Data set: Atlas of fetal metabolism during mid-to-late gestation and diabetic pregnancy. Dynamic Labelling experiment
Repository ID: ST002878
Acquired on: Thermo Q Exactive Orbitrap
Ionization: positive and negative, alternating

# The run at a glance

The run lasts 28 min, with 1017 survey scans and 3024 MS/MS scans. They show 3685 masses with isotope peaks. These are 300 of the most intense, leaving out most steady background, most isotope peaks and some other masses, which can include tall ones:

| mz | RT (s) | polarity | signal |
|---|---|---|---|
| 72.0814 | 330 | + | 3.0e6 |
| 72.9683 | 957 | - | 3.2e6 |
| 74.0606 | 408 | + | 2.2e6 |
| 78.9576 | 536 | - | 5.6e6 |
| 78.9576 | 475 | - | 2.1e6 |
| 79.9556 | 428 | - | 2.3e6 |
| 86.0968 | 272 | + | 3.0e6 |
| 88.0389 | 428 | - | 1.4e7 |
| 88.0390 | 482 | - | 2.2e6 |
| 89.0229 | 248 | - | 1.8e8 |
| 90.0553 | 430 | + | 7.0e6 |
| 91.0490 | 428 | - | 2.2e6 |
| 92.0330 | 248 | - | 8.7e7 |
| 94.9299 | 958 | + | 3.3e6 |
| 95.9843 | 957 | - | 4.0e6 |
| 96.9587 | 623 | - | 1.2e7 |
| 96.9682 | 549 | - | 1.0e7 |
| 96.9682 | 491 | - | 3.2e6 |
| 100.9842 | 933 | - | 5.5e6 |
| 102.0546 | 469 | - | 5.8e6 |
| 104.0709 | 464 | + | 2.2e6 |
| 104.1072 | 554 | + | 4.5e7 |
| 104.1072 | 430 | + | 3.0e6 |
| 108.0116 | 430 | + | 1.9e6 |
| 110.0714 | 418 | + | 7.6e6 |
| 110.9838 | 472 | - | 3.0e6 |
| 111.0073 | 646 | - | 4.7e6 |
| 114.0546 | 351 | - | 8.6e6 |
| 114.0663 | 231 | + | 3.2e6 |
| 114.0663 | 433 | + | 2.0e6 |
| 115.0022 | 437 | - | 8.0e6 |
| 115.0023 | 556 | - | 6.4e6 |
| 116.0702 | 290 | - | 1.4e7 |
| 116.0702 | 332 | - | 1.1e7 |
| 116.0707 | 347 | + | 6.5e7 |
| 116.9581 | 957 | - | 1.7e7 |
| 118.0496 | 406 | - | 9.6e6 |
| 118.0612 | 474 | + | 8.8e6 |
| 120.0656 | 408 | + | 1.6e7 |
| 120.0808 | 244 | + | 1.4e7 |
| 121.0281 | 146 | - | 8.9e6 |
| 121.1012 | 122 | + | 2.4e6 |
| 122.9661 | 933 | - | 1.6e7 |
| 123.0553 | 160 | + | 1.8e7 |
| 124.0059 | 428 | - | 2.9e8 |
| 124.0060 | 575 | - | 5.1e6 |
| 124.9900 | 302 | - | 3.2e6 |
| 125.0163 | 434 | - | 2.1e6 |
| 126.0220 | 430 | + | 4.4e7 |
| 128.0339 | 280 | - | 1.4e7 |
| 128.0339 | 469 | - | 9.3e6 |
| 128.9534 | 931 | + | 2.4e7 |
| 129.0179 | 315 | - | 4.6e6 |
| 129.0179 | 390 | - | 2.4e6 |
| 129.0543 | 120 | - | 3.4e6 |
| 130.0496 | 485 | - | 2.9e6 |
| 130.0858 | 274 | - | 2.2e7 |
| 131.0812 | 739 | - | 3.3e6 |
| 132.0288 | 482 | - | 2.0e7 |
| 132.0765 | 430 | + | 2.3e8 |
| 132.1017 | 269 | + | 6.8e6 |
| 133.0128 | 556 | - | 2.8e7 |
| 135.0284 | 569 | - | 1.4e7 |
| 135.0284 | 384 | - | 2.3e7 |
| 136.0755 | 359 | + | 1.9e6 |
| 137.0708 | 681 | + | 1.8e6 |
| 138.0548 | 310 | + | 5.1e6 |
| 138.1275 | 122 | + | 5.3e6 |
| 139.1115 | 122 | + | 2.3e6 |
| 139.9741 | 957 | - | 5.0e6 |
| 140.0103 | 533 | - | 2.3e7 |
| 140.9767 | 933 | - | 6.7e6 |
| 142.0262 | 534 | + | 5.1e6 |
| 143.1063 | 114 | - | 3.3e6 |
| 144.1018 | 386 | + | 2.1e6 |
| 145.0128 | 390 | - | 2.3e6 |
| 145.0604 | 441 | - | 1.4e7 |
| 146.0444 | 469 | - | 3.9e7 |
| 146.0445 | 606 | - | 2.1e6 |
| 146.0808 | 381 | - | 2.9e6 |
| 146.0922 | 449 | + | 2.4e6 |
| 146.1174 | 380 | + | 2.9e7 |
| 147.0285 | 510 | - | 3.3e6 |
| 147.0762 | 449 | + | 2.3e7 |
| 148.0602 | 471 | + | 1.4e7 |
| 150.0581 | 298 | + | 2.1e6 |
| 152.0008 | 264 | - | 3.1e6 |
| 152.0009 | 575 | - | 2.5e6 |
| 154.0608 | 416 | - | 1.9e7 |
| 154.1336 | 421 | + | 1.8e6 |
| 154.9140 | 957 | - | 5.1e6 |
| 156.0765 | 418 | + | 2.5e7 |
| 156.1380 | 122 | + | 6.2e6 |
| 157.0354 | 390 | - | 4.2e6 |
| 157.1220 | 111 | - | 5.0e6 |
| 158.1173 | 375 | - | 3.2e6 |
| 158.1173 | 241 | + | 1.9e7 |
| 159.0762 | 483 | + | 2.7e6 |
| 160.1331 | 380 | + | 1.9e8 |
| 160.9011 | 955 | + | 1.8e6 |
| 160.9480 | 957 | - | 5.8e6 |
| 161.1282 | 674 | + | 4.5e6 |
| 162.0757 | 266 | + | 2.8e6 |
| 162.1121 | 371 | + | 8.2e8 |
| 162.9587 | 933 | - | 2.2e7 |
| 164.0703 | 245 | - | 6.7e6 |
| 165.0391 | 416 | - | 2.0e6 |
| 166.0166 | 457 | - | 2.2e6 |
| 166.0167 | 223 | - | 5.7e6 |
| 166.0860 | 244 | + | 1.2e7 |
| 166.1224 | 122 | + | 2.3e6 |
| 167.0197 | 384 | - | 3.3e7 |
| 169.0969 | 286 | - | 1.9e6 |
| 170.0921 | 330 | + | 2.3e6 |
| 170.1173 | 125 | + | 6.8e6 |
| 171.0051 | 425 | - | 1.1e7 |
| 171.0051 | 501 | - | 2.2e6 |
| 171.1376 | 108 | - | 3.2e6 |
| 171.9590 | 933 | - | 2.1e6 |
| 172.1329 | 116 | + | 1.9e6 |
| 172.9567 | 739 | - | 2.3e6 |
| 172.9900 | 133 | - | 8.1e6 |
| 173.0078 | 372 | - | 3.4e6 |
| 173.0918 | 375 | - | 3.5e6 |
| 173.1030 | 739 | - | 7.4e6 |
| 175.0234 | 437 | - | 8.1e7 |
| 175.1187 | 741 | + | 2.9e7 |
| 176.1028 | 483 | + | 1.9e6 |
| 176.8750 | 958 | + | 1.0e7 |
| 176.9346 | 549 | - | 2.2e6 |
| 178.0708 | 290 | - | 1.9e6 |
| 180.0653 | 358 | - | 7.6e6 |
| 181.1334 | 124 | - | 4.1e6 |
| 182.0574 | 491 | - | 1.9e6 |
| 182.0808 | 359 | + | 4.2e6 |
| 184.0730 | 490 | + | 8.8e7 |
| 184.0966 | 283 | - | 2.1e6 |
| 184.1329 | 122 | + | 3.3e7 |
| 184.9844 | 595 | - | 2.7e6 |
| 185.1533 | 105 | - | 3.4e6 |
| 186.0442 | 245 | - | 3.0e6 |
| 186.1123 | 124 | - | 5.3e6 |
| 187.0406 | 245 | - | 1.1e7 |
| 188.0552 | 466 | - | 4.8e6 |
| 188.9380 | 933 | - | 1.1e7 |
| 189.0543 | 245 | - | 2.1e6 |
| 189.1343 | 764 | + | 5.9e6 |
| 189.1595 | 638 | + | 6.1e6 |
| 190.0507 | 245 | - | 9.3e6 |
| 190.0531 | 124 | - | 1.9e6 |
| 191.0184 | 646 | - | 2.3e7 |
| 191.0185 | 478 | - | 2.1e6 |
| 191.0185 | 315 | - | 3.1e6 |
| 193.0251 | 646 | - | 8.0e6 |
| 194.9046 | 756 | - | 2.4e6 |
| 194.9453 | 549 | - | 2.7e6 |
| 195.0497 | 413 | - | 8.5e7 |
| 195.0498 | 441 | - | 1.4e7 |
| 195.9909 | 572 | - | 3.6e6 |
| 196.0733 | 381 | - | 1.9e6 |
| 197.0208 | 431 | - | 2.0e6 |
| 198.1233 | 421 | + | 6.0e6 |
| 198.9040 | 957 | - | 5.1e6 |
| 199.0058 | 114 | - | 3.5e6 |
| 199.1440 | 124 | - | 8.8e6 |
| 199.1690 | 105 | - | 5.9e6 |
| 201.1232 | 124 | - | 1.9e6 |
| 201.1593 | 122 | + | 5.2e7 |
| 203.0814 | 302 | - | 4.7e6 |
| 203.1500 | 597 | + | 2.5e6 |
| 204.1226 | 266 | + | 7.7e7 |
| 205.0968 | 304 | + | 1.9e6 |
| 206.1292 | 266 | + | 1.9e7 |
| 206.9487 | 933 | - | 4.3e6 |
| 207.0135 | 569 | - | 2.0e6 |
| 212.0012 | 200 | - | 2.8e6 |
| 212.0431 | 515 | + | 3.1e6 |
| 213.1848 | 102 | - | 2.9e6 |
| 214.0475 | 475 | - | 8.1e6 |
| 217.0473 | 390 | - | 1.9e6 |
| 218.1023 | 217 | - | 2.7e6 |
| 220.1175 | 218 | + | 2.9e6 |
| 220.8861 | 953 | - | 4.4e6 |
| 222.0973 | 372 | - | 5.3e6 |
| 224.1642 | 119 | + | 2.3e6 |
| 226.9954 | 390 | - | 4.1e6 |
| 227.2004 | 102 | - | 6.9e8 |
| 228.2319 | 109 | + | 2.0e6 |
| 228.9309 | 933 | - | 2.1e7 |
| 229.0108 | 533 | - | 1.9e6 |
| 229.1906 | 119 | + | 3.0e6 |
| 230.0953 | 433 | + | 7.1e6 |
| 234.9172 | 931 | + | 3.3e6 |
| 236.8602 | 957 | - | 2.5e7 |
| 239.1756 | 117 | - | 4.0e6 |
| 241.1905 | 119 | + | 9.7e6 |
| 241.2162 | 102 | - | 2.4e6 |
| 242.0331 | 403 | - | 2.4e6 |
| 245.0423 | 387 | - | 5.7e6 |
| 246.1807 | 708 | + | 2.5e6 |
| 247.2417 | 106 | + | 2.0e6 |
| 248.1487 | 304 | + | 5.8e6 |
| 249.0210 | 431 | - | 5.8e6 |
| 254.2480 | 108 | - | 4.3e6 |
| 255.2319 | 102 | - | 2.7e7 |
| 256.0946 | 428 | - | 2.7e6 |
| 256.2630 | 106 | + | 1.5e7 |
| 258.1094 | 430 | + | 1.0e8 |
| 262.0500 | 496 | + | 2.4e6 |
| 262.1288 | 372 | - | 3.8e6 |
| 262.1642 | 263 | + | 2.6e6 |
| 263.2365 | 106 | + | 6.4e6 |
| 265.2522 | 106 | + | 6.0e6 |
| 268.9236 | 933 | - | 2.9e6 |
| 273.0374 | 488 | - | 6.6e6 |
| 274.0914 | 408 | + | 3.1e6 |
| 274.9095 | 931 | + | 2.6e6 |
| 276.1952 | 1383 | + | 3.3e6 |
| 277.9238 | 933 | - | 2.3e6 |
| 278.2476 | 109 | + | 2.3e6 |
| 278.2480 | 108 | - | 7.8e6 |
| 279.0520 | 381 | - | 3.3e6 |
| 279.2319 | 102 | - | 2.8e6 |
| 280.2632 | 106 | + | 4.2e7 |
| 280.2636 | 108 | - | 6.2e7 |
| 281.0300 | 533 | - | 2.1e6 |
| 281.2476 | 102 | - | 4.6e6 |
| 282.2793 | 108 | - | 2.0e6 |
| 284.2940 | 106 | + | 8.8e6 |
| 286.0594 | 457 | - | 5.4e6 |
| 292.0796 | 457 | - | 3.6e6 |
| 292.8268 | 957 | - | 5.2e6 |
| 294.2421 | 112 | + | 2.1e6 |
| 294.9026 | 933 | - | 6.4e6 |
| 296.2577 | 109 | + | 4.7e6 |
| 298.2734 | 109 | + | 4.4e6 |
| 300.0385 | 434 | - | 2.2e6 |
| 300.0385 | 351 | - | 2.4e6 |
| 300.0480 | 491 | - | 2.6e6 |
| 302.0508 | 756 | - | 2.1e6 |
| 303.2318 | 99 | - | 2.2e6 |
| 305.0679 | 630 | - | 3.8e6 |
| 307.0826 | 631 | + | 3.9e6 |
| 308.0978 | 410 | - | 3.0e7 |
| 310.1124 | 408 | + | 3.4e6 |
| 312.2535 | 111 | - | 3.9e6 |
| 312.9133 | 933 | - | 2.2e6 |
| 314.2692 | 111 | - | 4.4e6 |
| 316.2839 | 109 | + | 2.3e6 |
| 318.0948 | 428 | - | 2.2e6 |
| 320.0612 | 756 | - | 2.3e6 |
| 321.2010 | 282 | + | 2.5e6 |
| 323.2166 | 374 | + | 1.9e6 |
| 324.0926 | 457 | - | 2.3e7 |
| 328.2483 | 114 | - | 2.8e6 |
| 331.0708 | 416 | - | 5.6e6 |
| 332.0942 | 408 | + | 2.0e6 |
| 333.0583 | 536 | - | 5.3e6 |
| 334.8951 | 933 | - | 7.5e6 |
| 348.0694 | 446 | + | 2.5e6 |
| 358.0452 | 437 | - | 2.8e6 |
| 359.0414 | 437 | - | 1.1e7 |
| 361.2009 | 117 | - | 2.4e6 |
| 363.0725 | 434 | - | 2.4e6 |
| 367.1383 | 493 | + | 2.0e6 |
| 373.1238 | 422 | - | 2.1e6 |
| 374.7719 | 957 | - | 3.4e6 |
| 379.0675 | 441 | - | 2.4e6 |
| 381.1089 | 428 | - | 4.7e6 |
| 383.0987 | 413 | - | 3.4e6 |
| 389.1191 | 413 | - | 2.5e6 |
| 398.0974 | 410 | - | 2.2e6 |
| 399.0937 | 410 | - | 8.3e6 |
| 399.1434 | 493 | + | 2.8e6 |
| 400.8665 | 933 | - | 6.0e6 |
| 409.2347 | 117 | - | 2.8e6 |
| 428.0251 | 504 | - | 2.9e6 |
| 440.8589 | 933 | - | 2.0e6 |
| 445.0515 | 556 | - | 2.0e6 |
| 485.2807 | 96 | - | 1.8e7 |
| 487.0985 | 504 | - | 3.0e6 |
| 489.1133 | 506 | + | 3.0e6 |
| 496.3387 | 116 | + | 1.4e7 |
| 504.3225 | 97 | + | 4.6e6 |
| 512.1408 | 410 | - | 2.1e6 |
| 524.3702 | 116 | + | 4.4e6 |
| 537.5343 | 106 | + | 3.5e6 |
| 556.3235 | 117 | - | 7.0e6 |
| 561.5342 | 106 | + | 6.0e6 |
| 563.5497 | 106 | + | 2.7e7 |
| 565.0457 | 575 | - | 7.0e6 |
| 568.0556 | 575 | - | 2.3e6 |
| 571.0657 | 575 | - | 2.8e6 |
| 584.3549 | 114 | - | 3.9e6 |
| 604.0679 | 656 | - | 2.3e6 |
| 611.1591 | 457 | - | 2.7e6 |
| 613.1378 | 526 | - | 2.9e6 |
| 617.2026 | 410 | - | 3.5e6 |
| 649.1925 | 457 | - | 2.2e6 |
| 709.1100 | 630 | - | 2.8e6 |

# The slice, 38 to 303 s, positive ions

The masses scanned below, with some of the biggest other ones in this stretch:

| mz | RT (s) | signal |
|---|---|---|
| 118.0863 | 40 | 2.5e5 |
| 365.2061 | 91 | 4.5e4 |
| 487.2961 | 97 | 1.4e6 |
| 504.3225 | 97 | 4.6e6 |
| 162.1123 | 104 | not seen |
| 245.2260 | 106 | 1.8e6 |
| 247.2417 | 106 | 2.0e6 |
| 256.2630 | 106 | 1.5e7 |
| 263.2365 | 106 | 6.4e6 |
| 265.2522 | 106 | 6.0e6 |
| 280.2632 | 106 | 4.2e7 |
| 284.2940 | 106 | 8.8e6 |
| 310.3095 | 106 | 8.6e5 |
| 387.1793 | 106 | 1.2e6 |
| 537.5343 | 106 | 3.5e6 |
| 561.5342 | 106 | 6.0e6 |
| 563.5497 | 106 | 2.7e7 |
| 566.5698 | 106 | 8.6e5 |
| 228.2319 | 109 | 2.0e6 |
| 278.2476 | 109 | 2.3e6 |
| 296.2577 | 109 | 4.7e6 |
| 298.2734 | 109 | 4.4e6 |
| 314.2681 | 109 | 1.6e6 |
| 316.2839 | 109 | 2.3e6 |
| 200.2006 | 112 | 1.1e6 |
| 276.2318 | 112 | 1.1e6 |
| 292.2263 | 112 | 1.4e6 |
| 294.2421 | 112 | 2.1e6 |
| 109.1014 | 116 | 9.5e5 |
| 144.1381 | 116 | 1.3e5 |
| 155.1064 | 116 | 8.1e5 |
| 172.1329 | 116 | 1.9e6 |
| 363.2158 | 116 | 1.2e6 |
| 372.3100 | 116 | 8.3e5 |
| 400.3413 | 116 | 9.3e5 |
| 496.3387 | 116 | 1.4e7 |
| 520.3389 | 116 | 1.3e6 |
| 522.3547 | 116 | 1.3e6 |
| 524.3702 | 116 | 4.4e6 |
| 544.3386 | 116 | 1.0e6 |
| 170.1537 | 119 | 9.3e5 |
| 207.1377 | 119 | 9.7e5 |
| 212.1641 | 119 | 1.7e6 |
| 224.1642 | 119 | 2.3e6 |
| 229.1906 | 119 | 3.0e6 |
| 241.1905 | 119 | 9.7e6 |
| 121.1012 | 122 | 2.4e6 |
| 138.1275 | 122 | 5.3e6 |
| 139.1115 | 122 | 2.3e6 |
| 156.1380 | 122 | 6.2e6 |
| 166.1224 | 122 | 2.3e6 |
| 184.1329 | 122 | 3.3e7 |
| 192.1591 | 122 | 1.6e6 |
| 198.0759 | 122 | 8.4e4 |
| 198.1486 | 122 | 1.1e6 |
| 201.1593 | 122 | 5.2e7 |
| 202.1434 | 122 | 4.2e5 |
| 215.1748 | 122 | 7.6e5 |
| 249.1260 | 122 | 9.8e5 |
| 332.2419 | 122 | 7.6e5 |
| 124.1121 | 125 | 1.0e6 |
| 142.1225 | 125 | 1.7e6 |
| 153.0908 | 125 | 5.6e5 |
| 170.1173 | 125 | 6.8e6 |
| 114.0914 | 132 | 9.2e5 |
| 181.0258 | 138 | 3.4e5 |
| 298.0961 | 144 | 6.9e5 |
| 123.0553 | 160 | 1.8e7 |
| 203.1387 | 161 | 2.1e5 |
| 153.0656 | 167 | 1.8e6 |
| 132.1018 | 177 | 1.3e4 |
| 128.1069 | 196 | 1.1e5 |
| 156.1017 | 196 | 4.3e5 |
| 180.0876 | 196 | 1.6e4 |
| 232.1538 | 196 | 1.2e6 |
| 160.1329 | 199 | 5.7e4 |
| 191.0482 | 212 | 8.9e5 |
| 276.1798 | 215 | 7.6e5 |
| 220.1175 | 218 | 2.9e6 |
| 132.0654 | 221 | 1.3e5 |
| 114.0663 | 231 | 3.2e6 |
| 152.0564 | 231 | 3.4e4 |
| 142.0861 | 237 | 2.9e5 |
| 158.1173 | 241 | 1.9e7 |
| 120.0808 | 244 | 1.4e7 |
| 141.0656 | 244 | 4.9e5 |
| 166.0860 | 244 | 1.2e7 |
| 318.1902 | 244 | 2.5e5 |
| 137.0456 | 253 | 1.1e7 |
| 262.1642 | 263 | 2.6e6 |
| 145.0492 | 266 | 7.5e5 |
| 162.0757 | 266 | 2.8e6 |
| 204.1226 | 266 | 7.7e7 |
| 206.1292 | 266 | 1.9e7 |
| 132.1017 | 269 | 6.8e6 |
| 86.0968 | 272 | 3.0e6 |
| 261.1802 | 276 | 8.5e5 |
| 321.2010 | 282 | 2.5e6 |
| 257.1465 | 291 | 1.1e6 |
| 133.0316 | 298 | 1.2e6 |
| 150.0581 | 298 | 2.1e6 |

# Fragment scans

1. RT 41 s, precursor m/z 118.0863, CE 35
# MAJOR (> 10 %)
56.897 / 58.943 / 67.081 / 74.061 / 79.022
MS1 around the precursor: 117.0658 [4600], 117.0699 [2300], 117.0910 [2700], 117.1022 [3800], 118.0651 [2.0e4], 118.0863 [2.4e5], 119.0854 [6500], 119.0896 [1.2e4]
Ion formula C5H12NO2+; adduct and structure open. Some main peaks are unassigned, so the spectrum may be mixed.

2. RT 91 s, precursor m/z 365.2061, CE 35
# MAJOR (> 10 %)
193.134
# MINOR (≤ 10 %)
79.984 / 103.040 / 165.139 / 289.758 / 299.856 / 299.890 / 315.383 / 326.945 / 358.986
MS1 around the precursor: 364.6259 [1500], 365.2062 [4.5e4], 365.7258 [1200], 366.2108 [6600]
Ranked ion formulas (unconfirmed): C19H29N2O5+ 0.30. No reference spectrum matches.

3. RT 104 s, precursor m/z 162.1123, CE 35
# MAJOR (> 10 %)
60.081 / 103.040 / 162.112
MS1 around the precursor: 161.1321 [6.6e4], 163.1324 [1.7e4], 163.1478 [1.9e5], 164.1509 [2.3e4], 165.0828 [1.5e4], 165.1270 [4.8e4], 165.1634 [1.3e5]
Neutral losses: C3H9N to 103.040. Ion formula C7H16NO3+; adduct and structure open. This scan alone may not settle the call.

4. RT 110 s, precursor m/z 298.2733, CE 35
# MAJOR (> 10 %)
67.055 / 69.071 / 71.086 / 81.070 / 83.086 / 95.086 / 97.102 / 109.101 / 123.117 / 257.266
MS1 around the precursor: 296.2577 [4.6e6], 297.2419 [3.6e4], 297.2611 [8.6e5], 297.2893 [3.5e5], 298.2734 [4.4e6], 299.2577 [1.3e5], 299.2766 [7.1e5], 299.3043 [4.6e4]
Fragment formulas: 97.102 C7H13+, 95.086 C7H11+, 83.086 C6H11+, 81.070 C6H9+, 71.086 C5H11+, 69.071 C5H9+. Ion formula C18H36NO2+; adduct and structure open.

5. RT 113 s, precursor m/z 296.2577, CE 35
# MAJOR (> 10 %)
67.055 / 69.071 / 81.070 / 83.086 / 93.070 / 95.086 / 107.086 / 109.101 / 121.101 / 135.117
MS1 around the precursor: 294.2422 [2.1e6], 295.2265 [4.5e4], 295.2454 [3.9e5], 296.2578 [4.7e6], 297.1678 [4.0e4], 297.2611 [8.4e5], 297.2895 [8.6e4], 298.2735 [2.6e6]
Fragments: 135.117 C10H15+, 121.101 C9H13+, 109.101 C8H13+, 95.086 C7H11+, 81.070 C6H9+, 67.055 C5H7+. Ion formula C18H34NO2+; adduct and structure open.

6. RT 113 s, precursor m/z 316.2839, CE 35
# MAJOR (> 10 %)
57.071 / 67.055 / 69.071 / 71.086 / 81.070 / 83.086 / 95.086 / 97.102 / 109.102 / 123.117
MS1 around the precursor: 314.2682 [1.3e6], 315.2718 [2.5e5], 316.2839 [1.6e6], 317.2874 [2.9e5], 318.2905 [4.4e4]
C18H38NO3+; most likely C18H34O3 as [M+NH4]+. No structure assigned.

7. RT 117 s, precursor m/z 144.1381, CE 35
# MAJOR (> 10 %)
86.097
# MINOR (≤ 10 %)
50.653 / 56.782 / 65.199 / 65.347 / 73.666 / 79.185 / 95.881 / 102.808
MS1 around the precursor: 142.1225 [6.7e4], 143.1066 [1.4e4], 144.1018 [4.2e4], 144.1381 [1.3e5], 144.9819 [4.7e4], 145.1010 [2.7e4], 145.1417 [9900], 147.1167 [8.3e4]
Ion formula C8H18NO+; adduct and structure open. This scan alone may not settle the call.

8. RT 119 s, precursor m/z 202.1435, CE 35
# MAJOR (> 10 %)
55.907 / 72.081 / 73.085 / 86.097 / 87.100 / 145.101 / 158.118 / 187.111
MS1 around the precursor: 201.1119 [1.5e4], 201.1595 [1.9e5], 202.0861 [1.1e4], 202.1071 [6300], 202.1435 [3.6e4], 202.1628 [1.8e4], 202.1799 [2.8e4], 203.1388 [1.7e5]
Ion formula C10H20NO3+; adduct and structure open. Some main peaks are unassigned, so the spectrum may be mixed. The spectrum may be mixed.

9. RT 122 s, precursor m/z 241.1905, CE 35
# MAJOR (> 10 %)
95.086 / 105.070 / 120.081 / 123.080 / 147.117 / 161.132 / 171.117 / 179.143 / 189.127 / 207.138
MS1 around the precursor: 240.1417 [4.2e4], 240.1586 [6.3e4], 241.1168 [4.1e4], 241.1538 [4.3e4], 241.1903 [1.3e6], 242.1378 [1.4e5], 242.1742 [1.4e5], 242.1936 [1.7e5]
Tentative composition C13H25N2O2+. This spectrum alone may not be enough to confirm it.

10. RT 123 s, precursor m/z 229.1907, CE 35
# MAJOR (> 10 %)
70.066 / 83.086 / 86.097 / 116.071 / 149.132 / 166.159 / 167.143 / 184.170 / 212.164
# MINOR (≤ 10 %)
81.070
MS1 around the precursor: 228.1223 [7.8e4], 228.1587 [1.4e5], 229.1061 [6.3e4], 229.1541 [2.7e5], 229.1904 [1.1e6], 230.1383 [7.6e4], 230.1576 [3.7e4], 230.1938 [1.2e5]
Tentative composition C12H25N2O2+.

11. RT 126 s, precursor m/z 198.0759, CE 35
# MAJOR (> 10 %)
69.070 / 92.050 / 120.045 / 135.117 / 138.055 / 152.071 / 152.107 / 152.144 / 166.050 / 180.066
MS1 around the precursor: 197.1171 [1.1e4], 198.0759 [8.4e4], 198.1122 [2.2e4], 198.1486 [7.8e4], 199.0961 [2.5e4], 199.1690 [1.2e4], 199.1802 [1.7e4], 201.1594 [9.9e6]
Assigned ions: 180.066 C9H10NO3+, 152.071 C8H10NO2+. Ion formula C9H12NO4+; adduct and structure open.

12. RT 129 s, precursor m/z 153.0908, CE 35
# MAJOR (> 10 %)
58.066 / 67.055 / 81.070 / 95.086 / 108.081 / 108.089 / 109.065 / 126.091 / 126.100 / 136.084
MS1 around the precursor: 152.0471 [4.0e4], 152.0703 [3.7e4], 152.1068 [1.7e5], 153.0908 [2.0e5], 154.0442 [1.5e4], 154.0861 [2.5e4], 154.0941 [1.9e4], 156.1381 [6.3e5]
Tentative composition C9H13O2+. Some main peaks are unassigned, so the spectrum may be mixed.

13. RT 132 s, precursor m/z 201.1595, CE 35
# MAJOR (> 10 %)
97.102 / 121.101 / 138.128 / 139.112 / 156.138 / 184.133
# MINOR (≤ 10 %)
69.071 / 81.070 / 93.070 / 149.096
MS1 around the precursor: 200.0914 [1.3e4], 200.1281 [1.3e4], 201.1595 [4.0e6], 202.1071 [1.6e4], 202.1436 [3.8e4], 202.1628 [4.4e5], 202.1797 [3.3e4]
Neutral losses: NH3 to 184.133, CH3NO to 156.138. Peaks explained: 184.133 C10H18NO2+, 121.101 C9H13+. Tentatively decanediamide, NC(=O)CCCCCCCCC(N)=O (C10H20N2O2, [M+H]+). Likely class: Fatty Acyls.
Candidates for C10H20N2O2 [M+H]+, with the chance of each:
0.63 decanediamide, NC(=O)CCCCCCCCC(N)=O
0.03 2-methylnonanediamide, CC(CCCCCCC(N)=O)C(N)=O
0.34 none of these

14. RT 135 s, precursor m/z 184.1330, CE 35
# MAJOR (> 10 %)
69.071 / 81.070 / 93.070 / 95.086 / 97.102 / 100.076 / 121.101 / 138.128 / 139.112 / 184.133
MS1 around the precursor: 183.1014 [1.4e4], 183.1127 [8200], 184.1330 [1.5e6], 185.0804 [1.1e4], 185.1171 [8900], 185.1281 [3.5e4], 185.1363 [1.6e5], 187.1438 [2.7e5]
Appears at about the same time as scan 13, and the two masses fit one molecule, C10H20N2O2, as [M+H]+ there and [M+H-NH3]+ here. The ion is then C10H18NO2+.

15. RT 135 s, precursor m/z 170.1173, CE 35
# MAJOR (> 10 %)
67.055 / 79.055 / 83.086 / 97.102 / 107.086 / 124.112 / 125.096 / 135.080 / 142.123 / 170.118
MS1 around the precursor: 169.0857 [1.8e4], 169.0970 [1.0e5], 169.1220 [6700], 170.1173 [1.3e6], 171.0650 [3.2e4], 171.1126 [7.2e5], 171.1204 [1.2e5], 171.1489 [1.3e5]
Ion formula C9H16NO2+; adduct and structure open.
Candidates for C9H17NO3 [M+H-H2O]+, with the chance of each:
0.10 9-amino-9-oxononanoic acid, NC(=O)CCCCCCCC(=O)O
0.90 none of these

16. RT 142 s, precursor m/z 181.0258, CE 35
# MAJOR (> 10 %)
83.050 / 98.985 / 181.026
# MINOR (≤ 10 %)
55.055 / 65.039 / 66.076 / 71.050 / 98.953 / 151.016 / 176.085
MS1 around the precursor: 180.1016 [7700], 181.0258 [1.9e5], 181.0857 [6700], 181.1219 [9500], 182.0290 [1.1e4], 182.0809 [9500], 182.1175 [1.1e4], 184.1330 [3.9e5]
Ion formula C5H10O5P+; adduct and structure open.
Candidates for C5H9O5P [M+H]+, with the chance of each:
0.31 O=P12OCC(CO)(CO1)CO2
0.06 O=P1(O)OCC2(COC2)CO1 (in silico)
0.63 none of these

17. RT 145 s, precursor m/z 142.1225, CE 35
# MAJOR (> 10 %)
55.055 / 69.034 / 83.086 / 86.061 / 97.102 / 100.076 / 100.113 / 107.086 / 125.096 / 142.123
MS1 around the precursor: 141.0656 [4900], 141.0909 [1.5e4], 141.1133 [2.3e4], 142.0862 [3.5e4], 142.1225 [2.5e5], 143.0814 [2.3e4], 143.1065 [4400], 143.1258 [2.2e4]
Elutes with scan 15, whose fragments include this mass, so it may be a piece broken off in the ion source. From this scan alone: Ion formula C8H16NO+; adduct and structure open.

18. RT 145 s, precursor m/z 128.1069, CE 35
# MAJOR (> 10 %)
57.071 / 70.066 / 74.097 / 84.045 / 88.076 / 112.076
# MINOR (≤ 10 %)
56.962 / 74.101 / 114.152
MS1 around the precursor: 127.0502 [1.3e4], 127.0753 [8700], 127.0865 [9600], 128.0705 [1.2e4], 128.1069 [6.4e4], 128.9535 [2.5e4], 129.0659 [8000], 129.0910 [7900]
Fragment formulas: 88.076 C4H10NO+, 84.045 C4H6NO+, 70.066 C4H8N+. Tentative composition C7H14NO+.

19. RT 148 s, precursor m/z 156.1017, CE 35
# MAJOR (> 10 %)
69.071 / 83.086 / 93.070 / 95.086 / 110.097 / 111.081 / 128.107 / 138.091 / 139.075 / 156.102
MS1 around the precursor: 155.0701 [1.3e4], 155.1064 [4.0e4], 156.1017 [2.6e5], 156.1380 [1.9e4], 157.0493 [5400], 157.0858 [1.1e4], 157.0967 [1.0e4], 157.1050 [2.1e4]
Ion formula C8H14NO2+; adduct and structure open.

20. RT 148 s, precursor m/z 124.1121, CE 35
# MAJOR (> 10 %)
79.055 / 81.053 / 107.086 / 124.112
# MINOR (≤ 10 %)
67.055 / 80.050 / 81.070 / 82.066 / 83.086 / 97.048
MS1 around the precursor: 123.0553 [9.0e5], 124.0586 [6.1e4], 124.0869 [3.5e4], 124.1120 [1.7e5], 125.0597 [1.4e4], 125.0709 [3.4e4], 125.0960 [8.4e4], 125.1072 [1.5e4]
This mass peaks at the same time as that of scan 15, which has this ion among its fragments, so it may be a piece formed before the scan. Going by this scan only: Neutral losses: NH3 to 107.086, C3H6 to 82.066, C2H7N to 79.055. Tentative composition C8H14N+.

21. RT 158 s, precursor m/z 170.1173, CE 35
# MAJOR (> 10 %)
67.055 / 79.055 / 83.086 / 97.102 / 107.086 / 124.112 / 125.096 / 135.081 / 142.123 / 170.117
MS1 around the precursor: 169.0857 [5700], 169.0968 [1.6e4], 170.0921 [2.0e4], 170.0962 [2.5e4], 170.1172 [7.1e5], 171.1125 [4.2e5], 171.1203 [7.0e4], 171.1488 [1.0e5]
Fragments: 125.096 C8H13O+, 97.102 C7H13+, 83.086 C6H11+. Ion formula C9H16NO2+; adduct and structure open.
Candidates for C9H17NO3 [M+H-H2O]+, with the chance of each:
0.10 9-amino-9-oxononanoic acid, NC(=O)CCCCCCCC(=O)O
0.90 none of these

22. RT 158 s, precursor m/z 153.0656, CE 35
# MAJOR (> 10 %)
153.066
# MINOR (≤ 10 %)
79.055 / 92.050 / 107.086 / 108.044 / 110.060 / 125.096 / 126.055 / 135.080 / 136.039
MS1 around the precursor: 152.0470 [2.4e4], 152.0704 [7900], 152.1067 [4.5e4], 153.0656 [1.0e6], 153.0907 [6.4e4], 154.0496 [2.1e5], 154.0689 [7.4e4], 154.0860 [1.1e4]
Neutral losses: NH3 to 136.039, HCN to 126.055, HNCO to 110.060, CH3NO to 108.044. [M+H]+ of C7H8N2O2, probably N1-Methyl-2-pyridone-5-carboxamide, Cn1cc(C(N)=O)ccc1=O. Likely class: Pyridines and derivatives.
Candidates for C7H8N2O2 [M+H]+, with the chance of each:
0.76 N1-Methyl-2-pyridone-5-carboxamide, Cn1cc(C(N)=O)ccc1=O
0.24 none of these

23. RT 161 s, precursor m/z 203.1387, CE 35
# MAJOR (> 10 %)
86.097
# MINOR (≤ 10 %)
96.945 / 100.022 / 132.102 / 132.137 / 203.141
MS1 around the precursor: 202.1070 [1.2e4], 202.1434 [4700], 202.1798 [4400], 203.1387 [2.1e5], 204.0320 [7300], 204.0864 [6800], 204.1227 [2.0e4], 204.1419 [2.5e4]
C9H19N2O3+; most likely C9H18N2O3 as [M+H]+. No structure assigned. Likely class: Carboxylic acids and derivatives.
Candidates for C9H18N2O3 [M+H]+, with the chance of each:
0.35 Ala-Ile, CCC(C)C(NC(=O)C(C)N)C(=O)O
0.17 Ala-Leu, CC(C)CC(NC(=O)C(C)N)C(=O)O
0.48 none of these

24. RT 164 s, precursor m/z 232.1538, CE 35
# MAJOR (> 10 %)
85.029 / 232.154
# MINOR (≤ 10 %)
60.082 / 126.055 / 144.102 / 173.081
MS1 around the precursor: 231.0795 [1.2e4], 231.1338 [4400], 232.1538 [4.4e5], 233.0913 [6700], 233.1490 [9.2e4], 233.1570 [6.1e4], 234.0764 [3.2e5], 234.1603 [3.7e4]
[M+H]+ of CAR 4:0, C11H21NO4 (rule-based lipid annotation).

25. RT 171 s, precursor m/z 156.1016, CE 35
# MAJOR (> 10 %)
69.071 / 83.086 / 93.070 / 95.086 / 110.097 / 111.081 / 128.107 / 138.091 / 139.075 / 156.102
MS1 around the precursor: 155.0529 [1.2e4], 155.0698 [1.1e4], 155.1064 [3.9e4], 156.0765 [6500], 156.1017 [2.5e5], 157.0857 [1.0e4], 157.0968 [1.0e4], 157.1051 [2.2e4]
Fragments: 111.081 C7H11O+, 110.097 C7H12N+, 83.086 C6H11+. Ion formula C8H14NO2+; adduct and structure open.

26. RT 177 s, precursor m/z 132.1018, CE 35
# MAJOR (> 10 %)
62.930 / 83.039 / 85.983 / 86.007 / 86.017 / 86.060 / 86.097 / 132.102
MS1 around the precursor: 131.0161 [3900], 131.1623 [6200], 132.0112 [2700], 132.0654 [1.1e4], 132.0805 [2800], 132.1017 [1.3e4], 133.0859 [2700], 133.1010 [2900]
Neutral losses: CH2O2 to 86.097. Tentative composition C6H14NO2+. This spectrum alone may not be enough to confirm it. The spectrum may be mixed.
Candidates for C6H13NO2 [M+H]+, with the chance of each:
0.14 Leucine, CC(C)CC(N)C(=O)O
0.03 2-(propylamino)propanoic acid, CCCNC(C)C(=O)O
0.83 none of these

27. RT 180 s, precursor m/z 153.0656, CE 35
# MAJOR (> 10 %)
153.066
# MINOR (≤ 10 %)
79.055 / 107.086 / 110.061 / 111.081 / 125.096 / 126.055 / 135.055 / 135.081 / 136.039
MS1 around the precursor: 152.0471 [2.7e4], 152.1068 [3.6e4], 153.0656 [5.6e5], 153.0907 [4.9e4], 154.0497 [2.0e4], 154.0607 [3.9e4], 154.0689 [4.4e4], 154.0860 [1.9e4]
Neutral losses: NH3 to 136.039, H2O to 135.055, HCN to 126.055, HNCO to 110.061. Peaks explained: 136.039 C7H6NO2+, 126.055 C6H8NO2+, 110.061 C6H8NO+. Ion formula C7H9N2O2+; adduct and structure open. Likely class: Pyridines and derivatives.

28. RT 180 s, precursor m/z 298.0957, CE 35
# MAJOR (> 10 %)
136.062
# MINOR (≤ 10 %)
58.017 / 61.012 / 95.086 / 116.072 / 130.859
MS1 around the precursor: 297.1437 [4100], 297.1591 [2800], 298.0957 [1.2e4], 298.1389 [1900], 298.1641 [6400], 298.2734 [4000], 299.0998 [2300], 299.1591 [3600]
Tentative composition C11H16N5O3S+. The spectrum may be mixed.

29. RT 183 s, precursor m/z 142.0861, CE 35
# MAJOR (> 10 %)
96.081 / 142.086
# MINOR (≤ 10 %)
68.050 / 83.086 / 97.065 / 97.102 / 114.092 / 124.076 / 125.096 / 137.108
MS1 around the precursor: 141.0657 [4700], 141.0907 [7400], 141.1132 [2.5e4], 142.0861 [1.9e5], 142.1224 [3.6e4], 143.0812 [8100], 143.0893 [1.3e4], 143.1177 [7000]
Ion formula C7H12NO2+; adduct and structure open. Likely class: Carboxylic acids and derivatives.

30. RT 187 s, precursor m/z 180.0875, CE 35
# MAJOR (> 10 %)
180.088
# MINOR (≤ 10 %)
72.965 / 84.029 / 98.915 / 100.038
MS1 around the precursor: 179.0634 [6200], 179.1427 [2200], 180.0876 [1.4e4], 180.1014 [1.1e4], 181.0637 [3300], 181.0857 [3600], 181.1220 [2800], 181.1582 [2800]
Tentative composition C7H10N5O+.

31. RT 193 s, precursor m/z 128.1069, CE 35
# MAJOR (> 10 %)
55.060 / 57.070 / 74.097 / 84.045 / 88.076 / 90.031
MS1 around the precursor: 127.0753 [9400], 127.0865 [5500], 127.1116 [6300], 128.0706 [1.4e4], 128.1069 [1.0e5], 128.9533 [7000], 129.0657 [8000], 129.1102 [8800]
This mass peaks at the same time as that of scan 19, which has this ion among its fragments, so it may be a piece formed before the scan. Going by this scan only: Tentative composition C7H14NO+.

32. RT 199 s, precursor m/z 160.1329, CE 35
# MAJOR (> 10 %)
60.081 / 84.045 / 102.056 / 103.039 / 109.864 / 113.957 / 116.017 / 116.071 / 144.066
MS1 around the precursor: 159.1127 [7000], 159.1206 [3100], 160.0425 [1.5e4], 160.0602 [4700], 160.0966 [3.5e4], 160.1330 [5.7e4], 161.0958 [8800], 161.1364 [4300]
Ion formula C8H18NO2+; adduct and structure open.

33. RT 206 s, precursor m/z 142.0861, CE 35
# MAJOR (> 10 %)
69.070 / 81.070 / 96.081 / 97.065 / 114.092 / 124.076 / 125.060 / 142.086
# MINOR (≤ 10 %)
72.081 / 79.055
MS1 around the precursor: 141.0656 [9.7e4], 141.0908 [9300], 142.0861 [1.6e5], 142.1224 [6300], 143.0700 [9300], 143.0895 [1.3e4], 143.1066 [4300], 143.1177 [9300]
Ion formula C7H12NO2+; adduct and structure open.

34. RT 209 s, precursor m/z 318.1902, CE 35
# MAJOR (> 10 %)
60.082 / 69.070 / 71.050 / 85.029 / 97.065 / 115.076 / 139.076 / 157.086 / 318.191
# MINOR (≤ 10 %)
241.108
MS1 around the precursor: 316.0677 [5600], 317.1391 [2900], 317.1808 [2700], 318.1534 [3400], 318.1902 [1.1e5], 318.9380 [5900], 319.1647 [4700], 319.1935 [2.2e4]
Fragment formulas: 157.086 C8H13O3+, 115.076 C6H11O2+, 97.065 C6H9O+, 85.029 C4H5O2+, 71.050 C4H7O+, 69.070 C5H9+. [M+H]+ of CAR 8:1;O2, C15H27NO6 (rule-based lipid annotation). The places of the oxygens and of any double bond are not determined.

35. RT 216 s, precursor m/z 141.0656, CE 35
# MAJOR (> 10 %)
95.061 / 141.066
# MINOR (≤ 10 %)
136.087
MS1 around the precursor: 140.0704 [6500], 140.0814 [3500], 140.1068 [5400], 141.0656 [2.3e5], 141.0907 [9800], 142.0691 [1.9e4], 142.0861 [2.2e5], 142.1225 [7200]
C6H9N2O2+; most likely C6H8N2O2 as [M+H]+. No structure assigned.
Candidates for C6H8N2O2 [M+H]+, with the chance of each:
0.26 Methylimidazoleacetic acid, Cn1cnc(CC(=O)O)c1
0.74 none of these

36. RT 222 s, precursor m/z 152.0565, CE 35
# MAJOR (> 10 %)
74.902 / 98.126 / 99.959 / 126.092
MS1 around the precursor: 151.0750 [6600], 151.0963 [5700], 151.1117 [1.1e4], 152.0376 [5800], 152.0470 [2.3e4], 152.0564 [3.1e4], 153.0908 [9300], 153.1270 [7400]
Tentative composition C5H6N5O+. Some main peaks are unassigned, so the spectrum may be mixed. The spectrum may be mixed.

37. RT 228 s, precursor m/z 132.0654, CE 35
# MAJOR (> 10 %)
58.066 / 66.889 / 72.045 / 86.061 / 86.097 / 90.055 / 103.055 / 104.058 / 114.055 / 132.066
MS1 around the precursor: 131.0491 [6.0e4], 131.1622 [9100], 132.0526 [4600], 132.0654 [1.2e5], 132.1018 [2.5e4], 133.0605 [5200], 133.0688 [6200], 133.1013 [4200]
C5H10NO3+; most likely C5H9NO3 as [M+H]+. No structure assigned. Likely class: Carboxylic acids and derivatives.
Candidates for C5H9NO3 [M+H]+, with the chance of each:
0.43 N-Acetyl-beta-alanine, CC(=O)NCCC(=O)O
0.14 N-acetylalanine, CC(=O)NC(C)C(=O)O
0.43 none of these

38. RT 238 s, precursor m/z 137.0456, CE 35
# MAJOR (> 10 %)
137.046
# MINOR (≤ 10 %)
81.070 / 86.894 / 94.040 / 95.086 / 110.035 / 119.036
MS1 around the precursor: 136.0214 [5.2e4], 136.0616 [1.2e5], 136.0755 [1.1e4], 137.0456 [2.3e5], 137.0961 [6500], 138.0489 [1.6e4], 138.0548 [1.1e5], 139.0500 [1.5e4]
C5H5N4O+; most likely C5H4N4O as [M+H]+. No structure assigned. Likely class: Imidazopyrimidines.
Candidates for C5H4N4O [M+H]+, with the chance of each:
0.43 Hypoxanthine, Oc1ncnc2nc[nH]c12
0.07 Allopurinol, Oc1ncnc2n[nH]cc12
0.50 none of these

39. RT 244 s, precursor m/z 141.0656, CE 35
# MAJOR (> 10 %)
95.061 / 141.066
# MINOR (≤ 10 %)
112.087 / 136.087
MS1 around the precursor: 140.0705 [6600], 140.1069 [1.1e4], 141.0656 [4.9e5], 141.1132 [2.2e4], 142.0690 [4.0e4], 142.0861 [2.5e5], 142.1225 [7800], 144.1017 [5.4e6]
C6H9N2O2+; most likely C6H8N2O2 as [M+H]+. No structure assigned.
Candidates for C6H8N2O2 [M+H]+, with the chance of each:
0.26 Methylimidazoleacetic acid, Cn1cnc(CC(=O)O)c1
0.74 none of these

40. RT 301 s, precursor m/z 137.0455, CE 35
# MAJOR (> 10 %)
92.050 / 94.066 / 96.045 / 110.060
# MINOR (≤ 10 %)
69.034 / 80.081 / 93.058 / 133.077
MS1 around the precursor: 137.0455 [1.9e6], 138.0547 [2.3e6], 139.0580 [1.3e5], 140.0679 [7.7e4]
C5H5N4O+; most likely C5H4N4O as [M+H]+. No structure assigned. Some main peaks are unassigned, so the spectrum may be mixed.

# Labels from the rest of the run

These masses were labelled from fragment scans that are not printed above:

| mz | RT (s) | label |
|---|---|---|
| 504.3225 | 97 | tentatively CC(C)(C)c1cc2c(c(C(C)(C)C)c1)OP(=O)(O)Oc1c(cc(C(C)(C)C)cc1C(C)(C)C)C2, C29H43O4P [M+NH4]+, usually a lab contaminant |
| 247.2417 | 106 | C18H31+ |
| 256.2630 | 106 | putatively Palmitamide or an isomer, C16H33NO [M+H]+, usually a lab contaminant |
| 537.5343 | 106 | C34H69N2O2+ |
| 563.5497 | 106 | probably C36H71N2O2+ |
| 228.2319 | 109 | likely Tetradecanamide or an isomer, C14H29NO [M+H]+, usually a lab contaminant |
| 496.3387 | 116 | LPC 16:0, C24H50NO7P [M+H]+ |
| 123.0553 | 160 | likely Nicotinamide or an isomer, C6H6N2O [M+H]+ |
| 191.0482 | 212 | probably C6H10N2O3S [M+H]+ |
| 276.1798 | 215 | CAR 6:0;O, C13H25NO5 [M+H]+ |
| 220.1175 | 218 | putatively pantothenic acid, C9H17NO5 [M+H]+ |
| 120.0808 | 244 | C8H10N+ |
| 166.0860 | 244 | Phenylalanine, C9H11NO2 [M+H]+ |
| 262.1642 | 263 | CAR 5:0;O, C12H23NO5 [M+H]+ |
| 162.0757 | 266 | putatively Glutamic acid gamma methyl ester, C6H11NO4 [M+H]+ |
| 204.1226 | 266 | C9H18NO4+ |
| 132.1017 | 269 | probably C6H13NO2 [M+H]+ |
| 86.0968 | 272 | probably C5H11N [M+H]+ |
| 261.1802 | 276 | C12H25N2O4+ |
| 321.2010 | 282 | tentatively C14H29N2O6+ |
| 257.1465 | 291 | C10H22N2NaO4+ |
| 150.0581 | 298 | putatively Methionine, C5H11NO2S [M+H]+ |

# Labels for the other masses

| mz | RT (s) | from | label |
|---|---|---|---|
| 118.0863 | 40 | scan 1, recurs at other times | probably C5H12NO2+ (the spectrum may be mixed) (perhaps background, or a peak's tail) |
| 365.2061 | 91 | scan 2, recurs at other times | unknown (perhaps background, or a peak's tail) |
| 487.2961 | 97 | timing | probably [M+H]+ of the molecule that gives 504.3225 (C29H43O4P), usually a lab contaminant |
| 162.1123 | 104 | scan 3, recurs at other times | probably C7H16NO3+ (not in the survey scan, so doubtful) (perhaps background, or a peak's tail) |
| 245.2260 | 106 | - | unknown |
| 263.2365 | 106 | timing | probably [M+H-2H2O]+ of the molecule that gives 316.2839 (C18H34O3) |
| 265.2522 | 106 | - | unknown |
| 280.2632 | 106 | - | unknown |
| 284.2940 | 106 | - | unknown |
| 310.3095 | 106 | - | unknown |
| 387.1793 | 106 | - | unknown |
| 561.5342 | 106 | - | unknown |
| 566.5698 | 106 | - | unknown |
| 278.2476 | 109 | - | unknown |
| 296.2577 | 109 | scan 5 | C18H34NO2+ |
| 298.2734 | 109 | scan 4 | C18H36NO2+ |
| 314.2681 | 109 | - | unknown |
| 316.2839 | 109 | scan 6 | probably C18H34O3 [M+NH4]+ |
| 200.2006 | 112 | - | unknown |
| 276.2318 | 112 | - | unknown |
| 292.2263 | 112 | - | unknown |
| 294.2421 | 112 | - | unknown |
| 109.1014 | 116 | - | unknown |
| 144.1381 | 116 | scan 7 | probably C8H18NO+ |
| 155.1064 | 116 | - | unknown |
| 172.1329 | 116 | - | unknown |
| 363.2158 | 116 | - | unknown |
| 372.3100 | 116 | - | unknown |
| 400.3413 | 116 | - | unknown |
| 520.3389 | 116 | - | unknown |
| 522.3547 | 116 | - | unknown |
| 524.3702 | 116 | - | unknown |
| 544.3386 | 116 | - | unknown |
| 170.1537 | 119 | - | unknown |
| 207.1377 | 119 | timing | probably [M+H-NH3]+ of the molecule that gives 241.1905 (tentatively C13H21NO2) |
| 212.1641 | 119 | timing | probably an in-source fragment of the molecule that gives 229.1906 (tentatively C12H25N2O2+) |
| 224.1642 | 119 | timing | probably [M+H]+ of the molecule that gives 241.1905 (tentatively C13H21NO2) |
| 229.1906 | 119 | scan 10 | tentatively C12H25N2O2+ |
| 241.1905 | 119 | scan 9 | tentatively C13H25N2O2+, which with 224.1642 and 207.1377 fits [M+NH4]+ of C13H21NO2 |
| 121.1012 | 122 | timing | probably an in-source fragment of the molecule that gives 201.1593 (tentatively decanediamide) |
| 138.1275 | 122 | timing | probably an in-source fragment of the molecule that gives 201.1593 (tentatively decanediamide) |
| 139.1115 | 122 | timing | probably an in-source fragment of the molecule that gives 201.1593 (tentatively decanediamide) |
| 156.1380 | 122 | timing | probably an in-source fragment of the molecule that gives 201.1593 (tentatively decanediamide) |
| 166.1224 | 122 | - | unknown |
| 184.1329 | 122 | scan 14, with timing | probably [M+H-NH3]+ of the molecule that gives 201.1593 (tentatively decanediamide) |
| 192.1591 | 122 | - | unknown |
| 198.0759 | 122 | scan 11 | C9H12NO4+ |
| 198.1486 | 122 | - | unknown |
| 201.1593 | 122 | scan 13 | tentatively decanediamide, C10H20N2O2 [M+H]+ |
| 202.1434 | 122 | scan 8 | probably C10H20NO3+ (the spectrum may be mixed) |
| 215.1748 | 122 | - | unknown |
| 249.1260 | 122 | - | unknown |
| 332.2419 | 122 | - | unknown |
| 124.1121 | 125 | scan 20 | tentatively C8H14N+ |
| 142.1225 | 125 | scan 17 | C8H16NO+ |
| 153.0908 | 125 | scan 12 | tentatively C9H13O2+ (the spectrum may be mixed) |
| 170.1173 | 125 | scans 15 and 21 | C9H16NO2+ |
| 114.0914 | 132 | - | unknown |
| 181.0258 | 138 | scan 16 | C5H10O5P+ |
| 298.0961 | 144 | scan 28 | tentatively C11H16N5O3S+ (the spectrum may be mixed) |
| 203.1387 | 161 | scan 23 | probably C9H18N2O3 [M+H]+ |
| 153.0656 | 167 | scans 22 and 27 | likely N1-Methyl-2-pyridone-5-carboxamide, C7H8N2O2 [M+H]+ |
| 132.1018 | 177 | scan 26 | tentatively C6H14NO2+ (the spectrum may be mixed) |
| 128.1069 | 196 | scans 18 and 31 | tentatively C7H14NO+ |
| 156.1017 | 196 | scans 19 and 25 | C8H14NO2+ |
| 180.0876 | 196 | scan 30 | tentatively C7H10N5O+ |
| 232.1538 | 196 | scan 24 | CAR 4:0, C11H21NO4 [M+H]+ |
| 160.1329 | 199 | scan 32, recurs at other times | C8H18NO2+ (perhaps background, or a peak's tail) |
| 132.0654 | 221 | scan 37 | probably C5H9NO3 [M+H]+ |
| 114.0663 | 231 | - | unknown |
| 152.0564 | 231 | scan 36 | tentatively C5H6N5O+ (the spectrum may be mixed) |
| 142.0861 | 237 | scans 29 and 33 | C7H12NO2+ |
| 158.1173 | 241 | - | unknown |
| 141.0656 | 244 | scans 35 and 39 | probably C6H8N2O2 [M+H]+ |
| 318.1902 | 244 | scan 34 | CAR 8:1;O2, C15H27NO6 [M+H]+ |
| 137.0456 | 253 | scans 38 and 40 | probably C5H4N4O [M+H]+ |
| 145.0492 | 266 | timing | probably [M+H-NH3]+ of the molecule that gives 162.0757 (putatively Glutamic acid gamma methyl ester) |
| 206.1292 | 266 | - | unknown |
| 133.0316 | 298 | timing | probably [M+H-NH3]+ of the molecule that gives 150.0581 (putatively Methionine) |

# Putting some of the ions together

- At 97 s, 2 masses probably come from one molecule, tentatively CC(C)(C)c1cc2c(c(C(C)(C)C)c1)OP(=O)(O)Oc1c(cc(C(C)(C)C)cc1C(C)(C)C)C2 (C29H43O4P), usually a lab contaminant: 504.3225 [M+NH4]+ and 487.2961 [M+H]+.
- At 109 s, 2 masses probably come from one molecule, C18H34O3: 316.2839 [M+NH4]+ and 263.2365 [M+H-2H2O]+.
- At 119 s, 3 masses probably come from one molecule, C13H21NO2: 241.1905 [M+NH4]+, 224.1642 [M+H]+ and 207.1377 [M+H-NH3]+.
- At 122 s, 6 masses probably come from one molecule, tentatively decanediamide (C10H20N2O2): 201.1593 [M+H]+, 184.1329 [M+H-NH3]+, 121.1012 fragment, 138.1275 fragment, 139.1115 fragment and 156.1380 fragment.
- At 266 s, 2 masses probably come from one molecule, putatively Glutamic acid gamma methyl ester (C6H11NO4): 162.0757 [M+H]+ and 145.0492 [M+H-NH3]+.
- At 298 s, 2 masses probably come from one molecule, putatively Methionine (C5H11NO2S): 150.0581 [M+H]+ and 133.0316 [M+H-NH3]+.